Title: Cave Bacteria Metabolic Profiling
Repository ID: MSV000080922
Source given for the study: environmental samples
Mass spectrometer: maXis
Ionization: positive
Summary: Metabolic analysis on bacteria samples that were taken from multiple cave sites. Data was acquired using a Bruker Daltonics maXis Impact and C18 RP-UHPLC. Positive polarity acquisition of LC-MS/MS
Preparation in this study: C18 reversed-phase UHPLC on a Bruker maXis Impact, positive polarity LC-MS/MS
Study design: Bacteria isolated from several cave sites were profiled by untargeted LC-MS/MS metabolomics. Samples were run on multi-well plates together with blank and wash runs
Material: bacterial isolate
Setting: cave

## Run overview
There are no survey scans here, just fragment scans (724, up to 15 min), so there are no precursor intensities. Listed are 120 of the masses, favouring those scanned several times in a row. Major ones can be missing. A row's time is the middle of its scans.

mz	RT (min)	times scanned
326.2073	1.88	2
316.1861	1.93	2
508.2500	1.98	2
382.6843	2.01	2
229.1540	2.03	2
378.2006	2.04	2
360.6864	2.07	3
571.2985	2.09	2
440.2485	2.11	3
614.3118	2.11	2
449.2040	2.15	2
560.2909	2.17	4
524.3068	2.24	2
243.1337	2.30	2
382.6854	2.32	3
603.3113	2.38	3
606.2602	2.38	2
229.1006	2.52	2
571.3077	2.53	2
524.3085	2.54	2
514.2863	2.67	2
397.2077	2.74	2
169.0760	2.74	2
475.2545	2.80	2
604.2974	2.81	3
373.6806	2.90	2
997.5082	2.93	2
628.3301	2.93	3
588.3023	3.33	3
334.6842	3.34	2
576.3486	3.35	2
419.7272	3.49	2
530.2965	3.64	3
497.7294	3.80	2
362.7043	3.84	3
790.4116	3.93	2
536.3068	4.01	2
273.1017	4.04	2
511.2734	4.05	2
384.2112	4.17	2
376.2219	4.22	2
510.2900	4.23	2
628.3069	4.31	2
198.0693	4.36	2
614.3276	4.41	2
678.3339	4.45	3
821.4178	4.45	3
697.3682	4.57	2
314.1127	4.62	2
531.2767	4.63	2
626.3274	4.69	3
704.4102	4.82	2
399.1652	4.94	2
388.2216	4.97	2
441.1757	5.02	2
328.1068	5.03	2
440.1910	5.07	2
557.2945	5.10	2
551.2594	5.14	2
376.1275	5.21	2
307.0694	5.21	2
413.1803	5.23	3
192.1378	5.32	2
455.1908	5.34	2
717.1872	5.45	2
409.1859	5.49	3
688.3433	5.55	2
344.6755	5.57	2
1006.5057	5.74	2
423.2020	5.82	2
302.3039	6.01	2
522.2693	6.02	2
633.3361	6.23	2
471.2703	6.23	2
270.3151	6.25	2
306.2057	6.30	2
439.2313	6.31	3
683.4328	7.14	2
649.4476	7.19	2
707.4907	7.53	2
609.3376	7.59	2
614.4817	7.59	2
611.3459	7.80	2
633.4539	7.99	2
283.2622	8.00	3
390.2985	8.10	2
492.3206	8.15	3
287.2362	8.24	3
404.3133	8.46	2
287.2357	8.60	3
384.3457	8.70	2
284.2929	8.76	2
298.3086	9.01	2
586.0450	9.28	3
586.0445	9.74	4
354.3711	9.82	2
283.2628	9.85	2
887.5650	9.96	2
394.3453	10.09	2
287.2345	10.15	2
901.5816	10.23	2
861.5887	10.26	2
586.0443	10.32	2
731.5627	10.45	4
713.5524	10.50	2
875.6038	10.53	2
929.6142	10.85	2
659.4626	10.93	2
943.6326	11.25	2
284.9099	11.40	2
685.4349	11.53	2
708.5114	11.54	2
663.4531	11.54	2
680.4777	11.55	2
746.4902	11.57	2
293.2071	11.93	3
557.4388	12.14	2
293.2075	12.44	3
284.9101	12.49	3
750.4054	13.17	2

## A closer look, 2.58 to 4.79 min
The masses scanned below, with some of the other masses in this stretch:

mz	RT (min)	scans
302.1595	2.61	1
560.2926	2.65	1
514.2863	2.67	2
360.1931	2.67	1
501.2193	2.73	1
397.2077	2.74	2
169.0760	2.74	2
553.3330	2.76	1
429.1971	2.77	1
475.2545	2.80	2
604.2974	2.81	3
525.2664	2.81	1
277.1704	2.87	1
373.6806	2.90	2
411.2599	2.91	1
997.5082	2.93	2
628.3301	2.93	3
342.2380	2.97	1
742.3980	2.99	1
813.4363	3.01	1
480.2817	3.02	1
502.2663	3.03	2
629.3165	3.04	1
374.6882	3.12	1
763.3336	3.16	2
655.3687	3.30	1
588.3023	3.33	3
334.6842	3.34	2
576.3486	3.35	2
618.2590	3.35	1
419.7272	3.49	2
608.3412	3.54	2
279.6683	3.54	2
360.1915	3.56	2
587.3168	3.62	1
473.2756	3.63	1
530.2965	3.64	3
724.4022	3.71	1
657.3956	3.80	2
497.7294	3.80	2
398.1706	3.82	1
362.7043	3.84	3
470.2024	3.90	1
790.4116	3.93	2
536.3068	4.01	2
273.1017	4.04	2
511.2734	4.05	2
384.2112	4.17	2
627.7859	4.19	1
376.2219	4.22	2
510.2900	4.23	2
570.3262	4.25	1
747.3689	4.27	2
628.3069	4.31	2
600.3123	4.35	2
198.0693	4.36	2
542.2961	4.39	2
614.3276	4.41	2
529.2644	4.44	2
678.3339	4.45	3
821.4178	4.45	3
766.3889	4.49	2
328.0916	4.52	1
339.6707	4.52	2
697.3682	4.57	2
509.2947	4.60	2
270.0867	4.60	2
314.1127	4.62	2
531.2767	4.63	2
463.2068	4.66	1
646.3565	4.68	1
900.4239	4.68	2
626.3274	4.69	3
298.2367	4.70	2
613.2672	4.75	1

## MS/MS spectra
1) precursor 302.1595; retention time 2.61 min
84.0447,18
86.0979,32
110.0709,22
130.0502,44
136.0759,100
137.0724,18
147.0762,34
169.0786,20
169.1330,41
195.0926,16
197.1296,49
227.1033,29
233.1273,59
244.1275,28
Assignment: Fragments with one fitting formula: 86.0979 C5H12N+. Possible markers: 86.0979 (leucine or isoleucine immonium).

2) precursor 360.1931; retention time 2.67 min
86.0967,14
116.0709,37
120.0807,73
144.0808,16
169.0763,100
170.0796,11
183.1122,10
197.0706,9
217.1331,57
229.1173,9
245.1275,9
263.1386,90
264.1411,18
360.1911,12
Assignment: Assigned ions: 263.1386 C14H19N2O3+, 169.0763 C11H9N2+. Tentatively Pro-Phe-Pro, O=C(NC(Cc1ccccc1)C(=O)N1CCCC1C(=O)O)C1CCCN1 or a related isomer (C19H25N3O4, [M+H]+).
Structure candidates for C19H25N3O4 [M+H]+, most likely first:
  Pro-Phe-Pro, O=C(NC(Cc1ccccc1)C(=O)N1CCCC1C(=O)O)C1CCCN1 (0.37)
  Phe-Pro-Pro, NC(Cc1ccccc1)C(=O)N1CCCC1C(=O)N1CCCC1C(=O)O (0.07)
  Pro-Pro-Phe, O=C(O)C(Cc1ccccc1)NC(=O)C1CCCN1C(=O)C1CCCN1 (0.03)
  other (0.53)

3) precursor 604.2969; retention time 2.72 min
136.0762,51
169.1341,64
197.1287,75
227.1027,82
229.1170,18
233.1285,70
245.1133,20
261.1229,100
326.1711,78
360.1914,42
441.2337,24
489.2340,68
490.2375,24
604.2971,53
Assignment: Peaks explained: 261.1229 C14H17N2O3+, 227.1027 C10H15N2O4+. Likely beta-casochemotide-1, CC(C)C(NC(=O)C1CCCN1C(=O)C(N)Cc1ccc(O)cc1)C(=O)NC(CCC(=O)O)C(=O)N1CCCC1C(=O)O or a close isomer (C29H41N5O9, [M+H]+).

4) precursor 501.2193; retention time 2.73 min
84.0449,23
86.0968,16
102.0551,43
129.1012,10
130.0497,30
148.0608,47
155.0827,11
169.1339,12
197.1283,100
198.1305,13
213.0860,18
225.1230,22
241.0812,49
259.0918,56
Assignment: Likely formula C21H32N4O10 ([M+H]+, ion C21H33N4O10+).
Structure candidates for C21H32N4O10 [M+H]+, most likely first:
  CC(C)CC(NC(=O)C1CCC(=O)N1)C(=O)NC(CCC(=O)O)C(=O)NC(CCC(=O)O)C(=O)O (in silico) (0.08)
  CCC(C)C(NC(=O)C1CCC(=O)N1)C(=O)NC(CCC(=O)O)C(=O)NC(CCC(=O)O)C(=O)O (in silico) (0.07)
  other (0.85)

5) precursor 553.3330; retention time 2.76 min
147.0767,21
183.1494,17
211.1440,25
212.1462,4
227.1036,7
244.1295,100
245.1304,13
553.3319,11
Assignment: Peaks explained: 244.1295 C10H18N3O4+, 211.1440 C11H19N2O2+, 183.1494 C10H19N2O+, 147.0767 C5H11N2O3+. Tentatively CC(C)CC(N)C(=O)N1CCCC1C(=O)NC(C(=O)N1CCCC1C(=O)NC(CCC(N)=O)C(=O)O)C(C)C or a related isomer (C26H44N6O7, [M+H]+).

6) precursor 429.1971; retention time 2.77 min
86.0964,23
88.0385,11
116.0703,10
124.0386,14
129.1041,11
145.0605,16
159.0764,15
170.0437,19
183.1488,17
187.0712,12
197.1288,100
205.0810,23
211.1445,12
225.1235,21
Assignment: Fragments with one fitting formula: 129.1041 C6H13N2O+, 116.0703 C5H10NO2+, 88.0385 C3H6NO2+, 86.0964 C5H12N+. Possible markers: 86.0964 (leucine or isoleucine immonium).

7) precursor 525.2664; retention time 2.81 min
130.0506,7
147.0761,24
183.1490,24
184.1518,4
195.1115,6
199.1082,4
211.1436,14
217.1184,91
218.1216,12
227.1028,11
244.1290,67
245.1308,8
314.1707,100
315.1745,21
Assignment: Likely formula C23H36N6O8 ([M+H]+, ion C23H37N6O8+). Likely class: Polypeptides. A better scan would help confirm this.

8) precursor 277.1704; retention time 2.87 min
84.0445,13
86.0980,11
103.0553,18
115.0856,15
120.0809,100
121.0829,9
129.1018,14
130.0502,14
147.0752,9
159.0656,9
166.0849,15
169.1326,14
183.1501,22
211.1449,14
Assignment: Fragments with one fitting formula: 115.0856 C5H11N2O+, 86.0980 C5H12N+.

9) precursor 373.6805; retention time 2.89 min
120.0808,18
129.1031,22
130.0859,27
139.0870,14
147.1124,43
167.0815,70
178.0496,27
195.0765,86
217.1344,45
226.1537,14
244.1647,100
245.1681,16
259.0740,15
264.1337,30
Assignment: No annotation.

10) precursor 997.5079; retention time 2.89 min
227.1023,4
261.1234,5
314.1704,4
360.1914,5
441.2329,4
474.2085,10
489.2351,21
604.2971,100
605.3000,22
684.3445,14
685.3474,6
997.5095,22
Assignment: Best ion formula, uncertain: C46H69N12O13+.

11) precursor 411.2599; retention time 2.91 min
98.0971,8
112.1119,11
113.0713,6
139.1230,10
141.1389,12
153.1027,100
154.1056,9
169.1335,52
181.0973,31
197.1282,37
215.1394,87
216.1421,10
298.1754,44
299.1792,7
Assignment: Peaks explained: 215.1394 C10H19N2O3+, 153.1027 C8H13N2O+. Likely formula C20H34N4O5 ([M+H]+, ion C20H35N4O5+).

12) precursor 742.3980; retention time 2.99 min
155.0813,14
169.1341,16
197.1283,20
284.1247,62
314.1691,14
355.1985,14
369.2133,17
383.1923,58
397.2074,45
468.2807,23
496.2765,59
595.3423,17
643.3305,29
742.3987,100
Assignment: Tentatively CCC(C)C(NC(=O)C(CCC(=O)O)NC(=O)CNC(=O)C1CCCN1C(=O)C(N)C(C)C)C(=O)NC(C(=O)NC(CCC(=O)O)C(=O)O)C(C)C or a related isomer (C33H55N7O12, [M+H]+).

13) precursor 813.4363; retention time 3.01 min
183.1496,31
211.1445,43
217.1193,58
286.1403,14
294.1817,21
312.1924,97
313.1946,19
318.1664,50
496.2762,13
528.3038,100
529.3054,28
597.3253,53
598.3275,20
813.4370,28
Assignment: Assigned ions: 294.1817 C15H24N3O3+, 211.1445 C11H19N2O2+, 183.1496 C10H19N2O+. Likely formula C36H60N8O13 ([M+H]+, ion C36H61N8O13+).

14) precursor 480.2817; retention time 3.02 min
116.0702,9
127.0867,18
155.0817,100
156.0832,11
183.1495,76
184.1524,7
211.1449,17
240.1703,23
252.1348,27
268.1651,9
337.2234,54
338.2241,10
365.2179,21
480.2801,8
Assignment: Peaks explained: 337.2234 C17H29N4O3+, 252.1348 C12H18N3O3+, 183.1495 C10H19N2O+, 155.0817 C7H11N2O2+. Tentatively CCC(C)C(NC(=O)C1CCCN1C(=O)CNC(=O)C1CCCN1)C(=O)N1CCCC1C(=O)O or a related isomer (C23H37N5O6, [M+H]+). Likely class: Polypeptides.

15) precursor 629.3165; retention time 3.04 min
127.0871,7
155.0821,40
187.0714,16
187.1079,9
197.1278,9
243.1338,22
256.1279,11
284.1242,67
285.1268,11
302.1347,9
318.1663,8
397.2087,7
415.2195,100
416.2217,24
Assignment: Assigned ions: 284.1242 C12H18N3O5+, 187.1079 C8H15N2O3+, 155.0821 C7H11N2O2+. Likely formula C27H44N6O11 ([M+H]+, ion C27H45N6O11+).

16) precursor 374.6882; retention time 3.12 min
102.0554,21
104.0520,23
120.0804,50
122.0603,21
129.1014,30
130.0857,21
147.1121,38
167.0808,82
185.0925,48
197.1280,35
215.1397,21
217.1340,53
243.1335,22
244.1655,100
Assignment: Fragments with one fitting formula: 102.0554 C4H8NO2+.

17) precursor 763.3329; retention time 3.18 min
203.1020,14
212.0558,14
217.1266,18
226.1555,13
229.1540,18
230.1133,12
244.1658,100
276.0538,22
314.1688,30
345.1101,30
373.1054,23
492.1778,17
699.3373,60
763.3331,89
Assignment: Best ion formula, uncertain: C35H51N6O11S+.

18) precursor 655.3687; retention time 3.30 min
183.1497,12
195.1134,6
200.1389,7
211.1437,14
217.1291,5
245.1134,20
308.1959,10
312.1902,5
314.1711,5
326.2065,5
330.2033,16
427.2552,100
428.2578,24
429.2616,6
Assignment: Assigned ions: 211.1437 C11H19N2O2+, 183.1497 C10H19N2O+. Likely formula C30H50N6O10 ([M+H]+, ion C30H51N6O10+).

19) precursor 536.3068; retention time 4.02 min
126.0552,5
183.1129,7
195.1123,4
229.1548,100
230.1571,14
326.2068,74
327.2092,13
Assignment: Likely formula C26H41N5O7 ([M+H]+, ion C26H42N5O7+). Likely class: Polypeptides.
Structure candidates for C26H41N5O7 [M+H]+, most likely first:
  CCC(C)C(NC(=O)C1CCCN1C(=O)C1CCCN1C(=O)C(NC(=O)C1CCC(=O)N1)C(C)C)C(=O)O (in silico) (0.10)
  CC(C)CC(NC(=O)C1CCCN1C(=O)C1CCCN1C(=O)C(NC(=O)C1CCC(=O)N1)C(C)C)C(=O)O (in silico) (0.06)
  other (0.84)

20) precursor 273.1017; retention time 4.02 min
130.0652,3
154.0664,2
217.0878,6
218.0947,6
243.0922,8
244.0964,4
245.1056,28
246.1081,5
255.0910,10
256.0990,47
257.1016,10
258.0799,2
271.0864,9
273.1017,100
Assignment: Likely formula C18H12N2O ([M+H]+, ion C18H13N2O+).
Structure candidates for C18H12N2O [M+H]+, most likely first:
  5,7-dihydroindolo[2,3-b]carbazol-6-ol, Oc1c2[nH]c3ccccc3c2cc2c1[nH]c1ccccc12 (0.34)
  3-(quinolin-4-ylmethylidene)-1H-indol-2-one, O=C1Nc2ccccc2C1=Cc1ccnc2ccccc12 (0.08)
  other (0.58)

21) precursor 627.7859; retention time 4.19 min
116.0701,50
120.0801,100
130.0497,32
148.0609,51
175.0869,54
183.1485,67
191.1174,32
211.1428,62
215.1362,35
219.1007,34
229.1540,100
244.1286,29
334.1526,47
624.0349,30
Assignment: Fragments with one fitting formula: 116.0701 C5H10NO2+.

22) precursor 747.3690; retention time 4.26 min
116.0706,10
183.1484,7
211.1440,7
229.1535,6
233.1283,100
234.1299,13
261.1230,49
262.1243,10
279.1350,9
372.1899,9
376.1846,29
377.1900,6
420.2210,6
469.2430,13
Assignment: Peaks explained: 261.1230 C14H17N2O3+, 233.1283 C13H17N2O2+, 116.0706 C5H10NO2+. Likely formula C39H50N6O9 ([M+H]+, ion C39H51N6O9+).

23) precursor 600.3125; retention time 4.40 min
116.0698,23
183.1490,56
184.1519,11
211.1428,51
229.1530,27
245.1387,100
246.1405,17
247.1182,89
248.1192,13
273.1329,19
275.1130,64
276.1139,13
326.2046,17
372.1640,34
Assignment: Best ion formula, uncertain: C29H42N7O7+.

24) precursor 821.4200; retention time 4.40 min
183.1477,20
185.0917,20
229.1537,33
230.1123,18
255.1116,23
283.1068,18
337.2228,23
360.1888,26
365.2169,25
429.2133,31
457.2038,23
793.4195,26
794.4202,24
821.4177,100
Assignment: Losses from the precursor: CO to 793.4195. Likely formula C41H56N8O10 ([M+H]+, ion C41H57N8O10+). A better scan would help confirm this.

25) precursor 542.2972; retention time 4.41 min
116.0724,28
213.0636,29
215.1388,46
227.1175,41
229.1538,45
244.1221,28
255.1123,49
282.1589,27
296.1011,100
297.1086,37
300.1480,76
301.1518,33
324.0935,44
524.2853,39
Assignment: Losses from the precursor: H2O to 524.2853. Fragments with one fitting formula: 116.0724 C5H10NO2+.

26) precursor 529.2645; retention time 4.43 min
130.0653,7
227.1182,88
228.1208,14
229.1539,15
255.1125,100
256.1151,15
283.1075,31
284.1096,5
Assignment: Composition C27H37N4O7+; not identified further. This ion alone may not settle the call.

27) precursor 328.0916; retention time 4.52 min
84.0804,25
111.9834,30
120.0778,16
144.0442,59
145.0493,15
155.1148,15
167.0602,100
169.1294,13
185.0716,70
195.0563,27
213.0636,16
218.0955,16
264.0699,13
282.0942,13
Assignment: Likely formula C16H13N3O5 ([M+H]+, ion C16H14N3O5+). A better scan would help confirm this.
Structure candidates for C16H13N3O5 [M+H]+, most likely first:
  O=C(O)CC(NC(=O)c1nccc2c1[nH]c1ccccc12)C(=O)O (in silico) (0.13)
  O=C(O)CC(NC(=O)c1cc2c(cn1)[nH]c1ccccc12)C(=O)O (in silico) (0.06)
  other (0.81)

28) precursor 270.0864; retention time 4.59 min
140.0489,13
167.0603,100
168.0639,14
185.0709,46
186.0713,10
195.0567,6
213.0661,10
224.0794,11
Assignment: Likely formula C14H11N3O3 ([M+H]+, ion C14H12N3O3+).
Structure candidates for C14H11N3O3 [M+H]+, most likely first:
  O=C(O)CNC(=O)c1cc2c(cn1)[nH]c1ccccc12 (in silico) (0.09)
  O=C(O)CNC(=O)c1nccc2c1[nH]c1ccccc12 (in silico) (0.08)
  other (0.83)

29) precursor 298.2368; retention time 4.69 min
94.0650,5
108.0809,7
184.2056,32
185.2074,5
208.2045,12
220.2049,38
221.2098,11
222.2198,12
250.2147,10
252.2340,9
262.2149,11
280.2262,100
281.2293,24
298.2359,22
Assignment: Composition C17H32NO3+; not identified further.

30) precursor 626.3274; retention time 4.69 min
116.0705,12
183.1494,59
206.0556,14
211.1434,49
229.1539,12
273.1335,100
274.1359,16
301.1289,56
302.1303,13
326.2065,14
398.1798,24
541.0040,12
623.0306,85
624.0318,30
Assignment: Peaks explained: 211.1434 C11H19N2O2+, 206.0556 C9H8N3O3+, 183.1494 C10H19N2O+. Likely formula C31H43N7O7 ([M+H]+, ion C31H44N7O7+).

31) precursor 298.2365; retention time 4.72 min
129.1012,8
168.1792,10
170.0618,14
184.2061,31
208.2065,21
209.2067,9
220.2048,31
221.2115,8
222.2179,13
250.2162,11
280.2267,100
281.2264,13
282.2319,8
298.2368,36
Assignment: Losses from the precursor: H2O to 280.2267. Best ion formula, uncertain: C17H32NO3+.

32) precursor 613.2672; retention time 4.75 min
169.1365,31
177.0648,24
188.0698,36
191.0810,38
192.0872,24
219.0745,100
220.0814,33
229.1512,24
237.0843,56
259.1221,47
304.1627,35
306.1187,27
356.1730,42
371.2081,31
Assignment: Not annotated.

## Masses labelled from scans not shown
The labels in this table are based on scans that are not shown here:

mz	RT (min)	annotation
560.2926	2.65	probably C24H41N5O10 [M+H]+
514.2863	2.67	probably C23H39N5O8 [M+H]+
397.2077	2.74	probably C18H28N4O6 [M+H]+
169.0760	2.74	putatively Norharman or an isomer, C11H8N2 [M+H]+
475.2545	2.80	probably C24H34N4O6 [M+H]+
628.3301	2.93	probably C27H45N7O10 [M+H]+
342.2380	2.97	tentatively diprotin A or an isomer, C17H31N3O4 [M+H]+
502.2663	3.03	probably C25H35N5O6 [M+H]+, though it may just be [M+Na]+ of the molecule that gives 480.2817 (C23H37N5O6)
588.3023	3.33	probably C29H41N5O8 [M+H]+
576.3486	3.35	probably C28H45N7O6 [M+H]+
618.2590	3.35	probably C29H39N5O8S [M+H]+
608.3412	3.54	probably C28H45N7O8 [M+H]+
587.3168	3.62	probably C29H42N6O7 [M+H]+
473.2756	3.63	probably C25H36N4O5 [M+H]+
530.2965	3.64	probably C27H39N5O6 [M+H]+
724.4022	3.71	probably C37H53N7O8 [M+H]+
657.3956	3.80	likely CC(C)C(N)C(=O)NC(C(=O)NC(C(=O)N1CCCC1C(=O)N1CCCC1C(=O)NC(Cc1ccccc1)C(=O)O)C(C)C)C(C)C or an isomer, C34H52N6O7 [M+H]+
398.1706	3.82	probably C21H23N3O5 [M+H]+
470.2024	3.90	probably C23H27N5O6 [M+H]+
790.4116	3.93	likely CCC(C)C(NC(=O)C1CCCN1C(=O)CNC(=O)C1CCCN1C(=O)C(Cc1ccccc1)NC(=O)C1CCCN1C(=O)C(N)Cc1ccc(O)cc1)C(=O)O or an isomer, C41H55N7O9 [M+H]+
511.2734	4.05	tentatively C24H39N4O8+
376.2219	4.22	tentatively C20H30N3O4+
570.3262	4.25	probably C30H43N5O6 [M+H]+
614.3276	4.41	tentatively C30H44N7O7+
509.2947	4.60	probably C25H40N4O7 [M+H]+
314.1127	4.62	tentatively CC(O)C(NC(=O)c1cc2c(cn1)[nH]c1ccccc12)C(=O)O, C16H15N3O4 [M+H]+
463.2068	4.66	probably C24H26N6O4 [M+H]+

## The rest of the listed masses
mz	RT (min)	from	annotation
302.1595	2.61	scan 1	no label
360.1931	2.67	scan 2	tentatively Pro-Phe-Pro or an isomer, C19H25N3O4 [M+H]+
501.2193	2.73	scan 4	probably C21H32N4O10 [M+H]+
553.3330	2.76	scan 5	tentatively CC(C)CC(N)C(=O)N1CCCC1C(=O)NC(C(=O)N1CCCC1C(=O)NC(CCC(N)=O)C(=O)O)C(C)C or an isomer, C26H44N6O7 [M+H]+
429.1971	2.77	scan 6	no label
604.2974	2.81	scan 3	likely beta-casochemotide-1 or an isomer, C29H41N5O9 [M+H]+
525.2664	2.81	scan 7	probably C23H36N6O8 [M+H]+
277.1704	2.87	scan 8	no label
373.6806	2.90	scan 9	no label
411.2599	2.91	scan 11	probably C20H34N4O5 [M+H]+
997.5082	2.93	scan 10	tentatively C46H69N12O13+
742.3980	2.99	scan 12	tentatively CCC(C)C(NC(=O)C(CCC(=O)O)NC(=O)CNC(=O)C1CCCN1C(=O)C(N)C(C)C)C(=O)NC(C(=O)NC(CCC(=O)O)C(=O)O)C(C)C or an isomer, C33H55N7O12 [M+H]+
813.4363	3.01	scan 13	probably C36H60N8O13 [M+H]+
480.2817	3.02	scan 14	tentatively CCC(C)C(NC(=O)C1CCCN1C(=O)CNC(=O)C1CCCN1)C(=O)N1CCCC1C(=O)O or an isomer, C23H37N5O6 [M+H]+
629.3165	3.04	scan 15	probably C27H44N6O11 [M+H]+
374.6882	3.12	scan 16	no label
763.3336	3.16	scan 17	tentatively C35H51N6O11S+
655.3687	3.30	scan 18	probably C30H50N6O10 [M+H]+
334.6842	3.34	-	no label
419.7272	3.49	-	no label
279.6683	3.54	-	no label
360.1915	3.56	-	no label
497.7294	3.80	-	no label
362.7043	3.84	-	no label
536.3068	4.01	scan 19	probably C26H41N5O7 [M+H]+
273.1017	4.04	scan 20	probably C18H12N2O [M+H]+
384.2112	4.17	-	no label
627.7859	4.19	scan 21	no label
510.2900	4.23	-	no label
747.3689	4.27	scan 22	probably C39H50N6O9 [M+H]+
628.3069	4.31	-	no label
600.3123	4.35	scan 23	tentatively C29H42N7O7+
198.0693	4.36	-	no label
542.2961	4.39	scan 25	no label
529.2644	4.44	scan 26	probably C27H37N4O7+
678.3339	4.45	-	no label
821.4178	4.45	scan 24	probably C41H56N8O10 [M+H]+
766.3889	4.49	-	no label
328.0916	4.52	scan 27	probably C16H13N3O5 [M+H]+
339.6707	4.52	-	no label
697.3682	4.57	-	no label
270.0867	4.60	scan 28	probably C14H11N3O3 [M+H]+
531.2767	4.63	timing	probably [M+Na]+ of the molecule that gives 509.2947 (C25H40N4O7)
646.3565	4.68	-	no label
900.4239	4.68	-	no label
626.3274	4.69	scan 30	probably C31H43N7O7 [M+H]+
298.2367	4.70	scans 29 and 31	C17H32NO3+
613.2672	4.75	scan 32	no label

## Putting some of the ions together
- At 4.60 min, 2 masses probably come from one molecule, C25H40N4O7: 509.2947 [M+H]+ and 531.2767 [M+Na]+.